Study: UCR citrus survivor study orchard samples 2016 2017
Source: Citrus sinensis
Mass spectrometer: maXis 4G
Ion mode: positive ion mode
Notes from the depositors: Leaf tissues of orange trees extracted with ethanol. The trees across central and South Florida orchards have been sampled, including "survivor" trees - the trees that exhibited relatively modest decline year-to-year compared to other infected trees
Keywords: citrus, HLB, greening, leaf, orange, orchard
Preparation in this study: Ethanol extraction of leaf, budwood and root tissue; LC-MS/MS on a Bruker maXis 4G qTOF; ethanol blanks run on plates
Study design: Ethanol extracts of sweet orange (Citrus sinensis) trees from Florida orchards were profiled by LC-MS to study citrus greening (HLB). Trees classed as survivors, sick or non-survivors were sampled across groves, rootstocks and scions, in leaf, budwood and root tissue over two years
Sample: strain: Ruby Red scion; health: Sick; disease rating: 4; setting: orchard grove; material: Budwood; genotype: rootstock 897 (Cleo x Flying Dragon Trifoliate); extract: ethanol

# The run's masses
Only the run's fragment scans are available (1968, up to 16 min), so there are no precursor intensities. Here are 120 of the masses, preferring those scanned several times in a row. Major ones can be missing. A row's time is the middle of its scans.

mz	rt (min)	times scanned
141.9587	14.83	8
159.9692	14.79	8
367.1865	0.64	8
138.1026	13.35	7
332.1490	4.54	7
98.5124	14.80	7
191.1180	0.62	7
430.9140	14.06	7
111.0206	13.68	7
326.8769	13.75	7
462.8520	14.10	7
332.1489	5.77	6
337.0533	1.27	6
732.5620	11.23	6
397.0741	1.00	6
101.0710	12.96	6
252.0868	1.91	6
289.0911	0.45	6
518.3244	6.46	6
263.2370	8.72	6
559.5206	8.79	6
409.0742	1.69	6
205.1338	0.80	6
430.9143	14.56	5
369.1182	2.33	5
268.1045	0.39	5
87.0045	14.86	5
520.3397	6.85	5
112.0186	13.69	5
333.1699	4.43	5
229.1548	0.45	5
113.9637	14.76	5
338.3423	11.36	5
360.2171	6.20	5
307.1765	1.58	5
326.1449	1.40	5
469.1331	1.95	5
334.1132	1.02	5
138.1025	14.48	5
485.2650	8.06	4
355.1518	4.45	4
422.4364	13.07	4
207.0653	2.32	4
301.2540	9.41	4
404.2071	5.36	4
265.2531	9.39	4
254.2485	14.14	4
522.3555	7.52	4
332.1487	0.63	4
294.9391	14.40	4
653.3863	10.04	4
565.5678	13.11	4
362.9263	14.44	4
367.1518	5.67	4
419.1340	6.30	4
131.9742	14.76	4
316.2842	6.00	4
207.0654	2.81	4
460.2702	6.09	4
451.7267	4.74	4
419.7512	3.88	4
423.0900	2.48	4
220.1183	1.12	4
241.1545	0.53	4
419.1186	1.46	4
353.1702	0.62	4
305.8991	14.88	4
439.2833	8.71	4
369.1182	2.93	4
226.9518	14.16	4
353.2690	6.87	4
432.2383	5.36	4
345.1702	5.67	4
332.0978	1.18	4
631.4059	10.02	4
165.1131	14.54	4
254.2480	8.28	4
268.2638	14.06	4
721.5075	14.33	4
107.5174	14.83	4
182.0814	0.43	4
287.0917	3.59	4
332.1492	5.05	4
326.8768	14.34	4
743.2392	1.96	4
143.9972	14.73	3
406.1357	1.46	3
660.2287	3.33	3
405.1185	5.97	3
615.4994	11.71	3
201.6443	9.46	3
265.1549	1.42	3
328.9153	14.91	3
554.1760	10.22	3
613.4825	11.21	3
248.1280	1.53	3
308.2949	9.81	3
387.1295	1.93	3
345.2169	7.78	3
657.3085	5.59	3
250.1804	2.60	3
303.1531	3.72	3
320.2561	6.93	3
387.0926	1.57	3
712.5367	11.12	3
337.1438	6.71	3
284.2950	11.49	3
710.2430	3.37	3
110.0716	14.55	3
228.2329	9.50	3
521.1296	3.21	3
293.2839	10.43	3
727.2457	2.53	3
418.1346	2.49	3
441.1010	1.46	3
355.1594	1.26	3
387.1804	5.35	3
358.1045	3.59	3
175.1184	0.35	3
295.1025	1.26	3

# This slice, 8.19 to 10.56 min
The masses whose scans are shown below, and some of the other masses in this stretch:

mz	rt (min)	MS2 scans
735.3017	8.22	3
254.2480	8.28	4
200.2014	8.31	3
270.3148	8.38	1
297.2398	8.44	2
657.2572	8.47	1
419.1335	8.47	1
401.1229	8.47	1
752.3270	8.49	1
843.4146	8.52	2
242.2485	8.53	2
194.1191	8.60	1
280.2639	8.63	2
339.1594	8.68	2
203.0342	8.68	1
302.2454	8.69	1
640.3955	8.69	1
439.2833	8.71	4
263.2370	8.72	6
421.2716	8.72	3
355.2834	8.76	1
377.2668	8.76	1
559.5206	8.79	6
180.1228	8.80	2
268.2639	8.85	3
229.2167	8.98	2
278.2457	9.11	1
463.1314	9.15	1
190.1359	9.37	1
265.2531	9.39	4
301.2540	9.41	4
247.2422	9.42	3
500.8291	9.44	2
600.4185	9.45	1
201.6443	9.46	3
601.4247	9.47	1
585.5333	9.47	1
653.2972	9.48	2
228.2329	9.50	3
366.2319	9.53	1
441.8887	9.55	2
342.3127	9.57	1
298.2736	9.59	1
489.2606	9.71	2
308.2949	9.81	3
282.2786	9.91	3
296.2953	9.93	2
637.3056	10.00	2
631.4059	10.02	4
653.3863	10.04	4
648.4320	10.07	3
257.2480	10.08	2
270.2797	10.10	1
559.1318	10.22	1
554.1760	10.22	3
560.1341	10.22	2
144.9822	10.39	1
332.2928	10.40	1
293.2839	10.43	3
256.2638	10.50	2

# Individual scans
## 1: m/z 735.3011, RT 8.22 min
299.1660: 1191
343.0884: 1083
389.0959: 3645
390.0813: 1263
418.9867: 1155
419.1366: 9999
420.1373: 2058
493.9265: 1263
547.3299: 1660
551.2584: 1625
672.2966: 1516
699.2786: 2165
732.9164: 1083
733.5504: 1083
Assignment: Neutral losses: 2 H2O to 699.2786.

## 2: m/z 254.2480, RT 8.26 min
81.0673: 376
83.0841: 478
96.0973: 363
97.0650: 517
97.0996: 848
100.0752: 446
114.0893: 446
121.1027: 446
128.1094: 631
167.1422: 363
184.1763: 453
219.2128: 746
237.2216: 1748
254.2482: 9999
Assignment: Tentatively the lipid FA 16:1 amide (C16H31NO, [M+H]+).

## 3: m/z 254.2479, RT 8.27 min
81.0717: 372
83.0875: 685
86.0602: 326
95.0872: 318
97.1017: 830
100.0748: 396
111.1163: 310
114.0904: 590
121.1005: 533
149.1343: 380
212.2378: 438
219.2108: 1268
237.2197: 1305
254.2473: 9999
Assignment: The ion is C16H32NO+. Confidence 0.99.
Annotated peaks: 86.0602 C4H8NO+ loss of C12H24; 97.1017 C7H13+ loss of C9H19NO; 100.0748 C5H10NO+ loss of C11H22; 111.1163 C8H15+ loss of C8H17NO; 121.1005 C9H13+; 212.2378 C14H30N+ loss of C2H2O; 219.2108 C16H27+ loss of H2O + NH3; 254.2473 C16H32NO+ (precursor)

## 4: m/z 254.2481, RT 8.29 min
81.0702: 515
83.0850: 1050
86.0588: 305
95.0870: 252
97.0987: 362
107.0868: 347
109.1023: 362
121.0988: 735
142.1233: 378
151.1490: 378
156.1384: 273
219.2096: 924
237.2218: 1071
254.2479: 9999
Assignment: Probably FA 16:1 amide, C16H31NO, as [M+H]+.

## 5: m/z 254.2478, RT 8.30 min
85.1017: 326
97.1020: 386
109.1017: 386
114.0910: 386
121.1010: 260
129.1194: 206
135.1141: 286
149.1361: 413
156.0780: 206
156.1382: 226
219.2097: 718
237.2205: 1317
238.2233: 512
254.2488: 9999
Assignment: Tentatively the lipid FA 16:1 amide (C16H31NO, [M+H]+).

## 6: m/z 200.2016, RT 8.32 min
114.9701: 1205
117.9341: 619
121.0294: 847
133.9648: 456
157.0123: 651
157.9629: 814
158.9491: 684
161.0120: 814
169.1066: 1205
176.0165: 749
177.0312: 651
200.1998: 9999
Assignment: Best ion formula, uncertain: C12H26NO+. This scan alone may not settle the call.

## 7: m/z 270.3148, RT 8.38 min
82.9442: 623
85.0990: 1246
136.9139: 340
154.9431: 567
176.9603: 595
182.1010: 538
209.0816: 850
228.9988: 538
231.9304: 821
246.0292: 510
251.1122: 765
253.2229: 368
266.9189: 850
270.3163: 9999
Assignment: Best ion formula, uncertain: C18H40N+. This scan alone may not settle the call.

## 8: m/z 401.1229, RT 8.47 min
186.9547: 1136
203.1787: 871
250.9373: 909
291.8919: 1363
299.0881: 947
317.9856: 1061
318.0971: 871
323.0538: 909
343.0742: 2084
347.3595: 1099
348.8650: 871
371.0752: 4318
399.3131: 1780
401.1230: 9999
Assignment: Best ion formula, uncertain: C21H21O8+.

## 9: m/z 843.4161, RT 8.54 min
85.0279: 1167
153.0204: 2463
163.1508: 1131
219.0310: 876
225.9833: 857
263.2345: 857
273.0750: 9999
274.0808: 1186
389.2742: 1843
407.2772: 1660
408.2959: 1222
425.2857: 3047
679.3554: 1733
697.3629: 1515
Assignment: Fragments with one fitting formula: 85.0279 C4H5O2+.

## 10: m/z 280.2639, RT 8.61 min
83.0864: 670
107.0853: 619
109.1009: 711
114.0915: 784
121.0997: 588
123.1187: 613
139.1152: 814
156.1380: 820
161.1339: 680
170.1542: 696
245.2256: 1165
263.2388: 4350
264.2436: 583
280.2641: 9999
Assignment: The ion is C18H34NO+.

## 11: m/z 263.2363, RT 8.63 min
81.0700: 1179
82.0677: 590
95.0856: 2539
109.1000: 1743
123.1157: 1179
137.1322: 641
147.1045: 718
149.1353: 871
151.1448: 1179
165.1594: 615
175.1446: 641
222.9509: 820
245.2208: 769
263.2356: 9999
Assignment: Fragments with one fitting formula: 137.1322 C10H17+, 95.0856 C7H11+, 81.0700 C6H9+.

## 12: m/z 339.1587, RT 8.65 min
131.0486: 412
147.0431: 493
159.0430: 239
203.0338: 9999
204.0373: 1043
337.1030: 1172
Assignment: Ion C21H23O4+, likely [M+H]+ of C21H22O4; structure open. This scan alone may not settle the call. Confidence 0.83.
Structure candidates for C21H22O4 [M+H]+, most likely first: 20% Bergamottin, CC(C)=CCCC(C)=CCOc1c2ccoc2cc2oc(=O)ccc12; 8% C=CC(C)(CCC=C(C)C)Oc1c2ccoc2cc2oc(=O)ccc12; 5% CC(C)=CCCC(C)=CCOc1cc(=O)oc2cc3occc3cc12; 3% CC1=C(COc2c3ccoc3cc3oc(=O)ccc23)CC(C)(C)CC1; 3% 8-geranyloxypsoralen, CC(C)=CCCC(C)=CCOc1c2occc2cc2ccc(=O)oc12; 61% something else
Annotated peaks: 131.0486 C9H7O+; 203.0338 C11H7O4+ loss of C10H16

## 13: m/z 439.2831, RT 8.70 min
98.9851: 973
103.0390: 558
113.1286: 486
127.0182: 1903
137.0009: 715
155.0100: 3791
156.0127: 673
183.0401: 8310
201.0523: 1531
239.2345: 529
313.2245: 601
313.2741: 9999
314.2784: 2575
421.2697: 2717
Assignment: [M+H]+ of C21H43O7P; a weak lead is CCCCCCCCCCCCCCCC(=O)OCC(O)COP(=O)(O)OCC or something close to it. Confidence 0.64.
Annotated peaks: 98.9851 H4O4P+; 103.0390 C4H7O3+; 137.0009 C3H6O4P+; 155.0100 C3H8O5P+; 201.0523 C5H14O6P+; 313.2741 C19H37O3+ loss of C2H7O4P

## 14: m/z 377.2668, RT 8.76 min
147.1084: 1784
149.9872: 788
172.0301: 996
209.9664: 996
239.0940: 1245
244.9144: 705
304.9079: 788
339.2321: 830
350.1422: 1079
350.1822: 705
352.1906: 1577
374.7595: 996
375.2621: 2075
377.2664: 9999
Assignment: Best ion formula, uncertain: C21H38NaO4+. This ion alone may not settle the call.

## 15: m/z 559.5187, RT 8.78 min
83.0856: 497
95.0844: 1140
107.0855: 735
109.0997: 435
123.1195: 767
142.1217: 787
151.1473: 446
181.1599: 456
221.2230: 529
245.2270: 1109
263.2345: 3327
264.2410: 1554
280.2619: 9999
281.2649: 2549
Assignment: Best ion formula, uncertain: C36H67N2O2+. This ion alone may not settle the call.

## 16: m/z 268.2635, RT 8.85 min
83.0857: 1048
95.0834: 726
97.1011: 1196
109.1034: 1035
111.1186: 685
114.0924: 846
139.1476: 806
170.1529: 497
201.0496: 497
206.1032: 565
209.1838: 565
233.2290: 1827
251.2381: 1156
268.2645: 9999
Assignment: Best ion formula, uncertain: C17H34NO+.

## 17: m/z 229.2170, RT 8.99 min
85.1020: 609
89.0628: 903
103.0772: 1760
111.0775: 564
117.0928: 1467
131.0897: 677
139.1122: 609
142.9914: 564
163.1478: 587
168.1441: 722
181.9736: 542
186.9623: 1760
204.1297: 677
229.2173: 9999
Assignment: Best ion formula, uncertain: C14H29O2+. This scan alone may not settle the call.

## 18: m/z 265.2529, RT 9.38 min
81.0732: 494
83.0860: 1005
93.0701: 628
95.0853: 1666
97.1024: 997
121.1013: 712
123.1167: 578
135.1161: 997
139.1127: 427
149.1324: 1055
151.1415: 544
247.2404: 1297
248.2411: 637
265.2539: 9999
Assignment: The ion is C18H33O+. This scan alone may not settle the call. Confidence 0.98.
Annotated peaks: 83.0860 C6H11+ loss of C12H22O; 93.0701 C7H9+ loss of C11H24O; 95.0853 C7H11+ loss of C11H22O; 121.1013 C9H13+ loss of C9H20O; 123.1167 C9H15+ loss of C9H18O; 135.1161 C10H15+ loss of C8H18O; 139.1127 C9H15O+ loss of C9H18; 149.1324 C11H17+ loss of C7H16O; 265.2539 C18H33O+ (precursor)

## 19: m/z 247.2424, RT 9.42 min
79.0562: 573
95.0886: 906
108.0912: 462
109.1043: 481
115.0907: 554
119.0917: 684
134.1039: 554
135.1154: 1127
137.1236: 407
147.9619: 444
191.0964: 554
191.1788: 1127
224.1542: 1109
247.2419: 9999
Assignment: The ion is C18H31+.

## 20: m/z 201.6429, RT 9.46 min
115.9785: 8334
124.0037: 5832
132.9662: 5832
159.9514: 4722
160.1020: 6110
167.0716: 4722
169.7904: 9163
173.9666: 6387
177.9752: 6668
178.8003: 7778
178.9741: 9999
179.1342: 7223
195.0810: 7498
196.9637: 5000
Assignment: Reads as inorganic or metal-containing ion. Confidence 0.65.

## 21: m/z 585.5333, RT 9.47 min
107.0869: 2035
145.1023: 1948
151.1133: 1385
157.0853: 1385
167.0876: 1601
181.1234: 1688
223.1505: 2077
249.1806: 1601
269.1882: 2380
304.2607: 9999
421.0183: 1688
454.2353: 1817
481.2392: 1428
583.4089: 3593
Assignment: Best ion formula, uncertain: C36H70N2NaO2+. This ion alone may not settle the call.

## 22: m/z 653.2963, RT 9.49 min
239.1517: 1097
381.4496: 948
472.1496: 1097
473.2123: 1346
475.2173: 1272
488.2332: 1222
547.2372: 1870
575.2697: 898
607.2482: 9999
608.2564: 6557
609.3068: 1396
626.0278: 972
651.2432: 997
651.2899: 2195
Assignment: Best ion formula, uncertain: C37H41N4O7+.

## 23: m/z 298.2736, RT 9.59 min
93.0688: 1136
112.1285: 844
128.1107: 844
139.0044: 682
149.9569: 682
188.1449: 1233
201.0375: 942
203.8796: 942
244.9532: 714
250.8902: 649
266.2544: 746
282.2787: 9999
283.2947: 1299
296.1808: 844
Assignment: The ion is C18H36NO2+.

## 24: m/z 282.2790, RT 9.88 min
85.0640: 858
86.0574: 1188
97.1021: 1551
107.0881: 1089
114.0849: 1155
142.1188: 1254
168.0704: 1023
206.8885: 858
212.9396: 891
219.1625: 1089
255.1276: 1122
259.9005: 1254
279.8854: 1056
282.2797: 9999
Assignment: Best ion formula, uncertain: C18H36NO+.

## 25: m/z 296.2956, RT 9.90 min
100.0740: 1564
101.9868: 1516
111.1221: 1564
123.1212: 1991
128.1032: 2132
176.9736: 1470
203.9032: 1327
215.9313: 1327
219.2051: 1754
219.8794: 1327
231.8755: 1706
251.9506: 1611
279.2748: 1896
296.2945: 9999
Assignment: Best ion formula, uncertain: C19H38NO+. This scan alone may not settle the call. Some main peaks are unassigned, so the spectrum may be mixed.

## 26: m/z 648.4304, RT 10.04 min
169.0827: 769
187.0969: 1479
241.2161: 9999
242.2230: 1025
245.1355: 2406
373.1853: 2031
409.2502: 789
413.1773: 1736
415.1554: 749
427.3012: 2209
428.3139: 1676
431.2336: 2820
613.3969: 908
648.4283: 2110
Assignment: Ion C33H62NO11+, likely [M+NH4]+ of C33H58O11; structure open. This ion alone may not settle the call. Confidence 0.72.
Annotated peaks: 187.0969 C9H15O4+; 241.2161 C15H29O2+; 373.1853 C18H29O8+; 613.3969 C33H57O10+ loss of H2O + NH3; 648.4283 C33H62NO11+ (precursor)

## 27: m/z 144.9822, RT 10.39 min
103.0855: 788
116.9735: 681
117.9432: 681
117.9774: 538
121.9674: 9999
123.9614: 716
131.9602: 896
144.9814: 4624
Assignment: Reads as inorganic or metal-containing ion. Confidence 0.80.

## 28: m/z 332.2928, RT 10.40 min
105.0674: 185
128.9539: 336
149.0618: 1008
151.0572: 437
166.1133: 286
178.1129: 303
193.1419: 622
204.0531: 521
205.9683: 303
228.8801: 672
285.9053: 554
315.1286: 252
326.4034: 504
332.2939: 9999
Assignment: Best ion formula, uncertain: C20H39NNaO+. This ion alone may not settle the call.

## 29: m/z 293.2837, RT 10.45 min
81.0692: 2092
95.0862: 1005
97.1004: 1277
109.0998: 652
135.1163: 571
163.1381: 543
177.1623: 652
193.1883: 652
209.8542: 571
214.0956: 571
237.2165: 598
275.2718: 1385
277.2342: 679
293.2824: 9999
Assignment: Fragments with one fitting formula: 135.1163 C10H15+, 95.0862 C7H11+, 81.0692 C6H9+.

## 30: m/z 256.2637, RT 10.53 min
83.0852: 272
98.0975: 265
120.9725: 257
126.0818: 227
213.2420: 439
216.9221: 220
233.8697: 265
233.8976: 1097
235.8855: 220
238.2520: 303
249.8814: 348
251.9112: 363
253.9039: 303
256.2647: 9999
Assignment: Best ion formula, uncertain: C16H34NO+.

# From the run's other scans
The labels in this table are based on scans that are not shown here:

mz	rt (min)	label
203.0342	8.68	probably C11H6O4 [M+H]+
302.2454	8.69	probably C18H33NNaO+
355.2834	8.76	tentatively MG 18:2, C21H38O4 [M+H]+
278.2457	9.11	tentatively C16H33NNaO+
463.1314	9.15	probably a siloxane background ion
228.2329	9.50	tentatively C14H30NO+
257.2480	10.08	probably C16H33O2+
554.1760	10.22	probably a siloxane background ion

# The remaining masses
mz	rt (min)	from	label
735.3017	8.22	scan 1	not assigned
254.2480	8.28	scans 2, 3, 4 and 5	likely FA 16:1 amide, C16H31NO [M+H]+
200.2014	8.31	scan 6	tentatively C12H26NO+
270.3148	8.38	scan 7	tentatively C18H40N+
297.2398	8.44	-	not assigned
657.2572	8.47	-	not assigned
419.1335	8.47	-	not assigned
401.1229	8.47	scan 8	tentatively C21H21O8+
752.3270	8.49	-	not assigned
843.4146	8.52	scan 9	not assigned
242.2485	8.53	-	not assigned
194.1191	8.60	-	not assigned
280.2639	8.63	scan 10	probably C18H34NO+
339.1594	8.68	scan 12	probably C21H22O4 [M+H]+
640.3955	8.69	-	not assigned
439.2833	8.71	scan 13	tentatively CCCCCCCCCCCCCCCC(=O)OCC(O)COP(=O)(O)OCC or an isomer, C21H43O7P [M+H]+
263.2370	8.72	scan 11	not assigned
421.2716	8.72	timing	probably [M+H-H2O]+ of the molecule that gives 439.2833 (tentatively CCCCCCCCCCCCCCCC(=O)OCC(O)COP(=O)(O)OCC or an isomer)
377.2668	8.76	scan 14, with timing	probably [M+Na]+ of the molecule that gives 355.2834 (tentatively MG 18:2)
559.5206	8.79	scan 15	tentatively C36H67N2O2+
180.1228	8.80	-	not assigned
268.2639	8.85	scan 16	tentatively C17H34NO+
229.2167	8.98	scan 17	tentatively C14H29O2+
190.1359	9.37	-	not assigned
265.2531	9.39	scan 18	probably C18H33O+
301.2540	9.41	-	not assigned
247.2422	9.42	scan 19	probably C18H31+
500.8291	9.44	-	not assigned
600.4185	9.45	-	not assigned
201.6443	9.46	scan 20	probably an inorganic or metal-containing ion
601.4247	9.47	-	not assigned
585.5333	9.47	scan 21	tentatively C36H70N2NaO2+
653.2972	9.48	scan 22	tentatively C37H41N4O7+
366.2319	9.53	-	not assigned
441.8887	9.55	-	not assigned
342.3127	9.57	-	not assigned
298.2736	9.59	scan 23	probably C18H36NO2+
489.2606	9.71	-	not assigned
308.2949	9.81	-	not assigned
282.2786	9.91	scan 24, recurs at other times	tentatively C18H36NO+ (perhaps background, or a peak's tail)
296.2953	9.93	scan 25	tentatively C19H38NO+ (the spectrum may be mixed)
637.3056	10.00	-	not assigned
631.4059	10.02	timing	probably [M+H]+ of the molecule that gives 648.4320 (C33H58O11)
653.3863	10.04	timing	probably [M+Na]+ of the molecule that gives 648.4320 (C33H58O11)
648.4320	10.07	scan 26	probably C33H58O11 [M+NH4]+
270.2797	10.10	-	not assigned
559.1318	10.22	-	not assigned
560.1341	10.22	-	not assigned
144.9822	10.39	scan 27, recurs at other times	probably an inorganic or metal-containing ion (perhaps background, or a peak's tail)
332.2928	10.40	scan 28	tentatively C20H39NNaO+
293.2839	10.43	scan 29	not assigned
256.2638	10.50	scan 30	tentatively C16H34NO+

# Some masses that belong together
- At 8.71 min, 2 masses probably come from one molecule, tentatively CCCCCCCCCCCCCCCC(=O)OCC(O)COP(=O)(O)OCC or an isomer (C21H43O7P): 439.2833 [M+H]+ and 421.2716 [M+H-H2O]+.
- At 8.76 min, 2 masses probably come from one molecule, tentatively MG 18:2 (C21H38O4): 355.2834 [M+H]+ and 377.2668 [M+Na]+.
- At 10.07 min, 3 masses probably come from one molecule, C33H58O11: 648.4320 [M+NH4]+, 631.4059 [M+H]+ and 653.3863 [M+Na]+.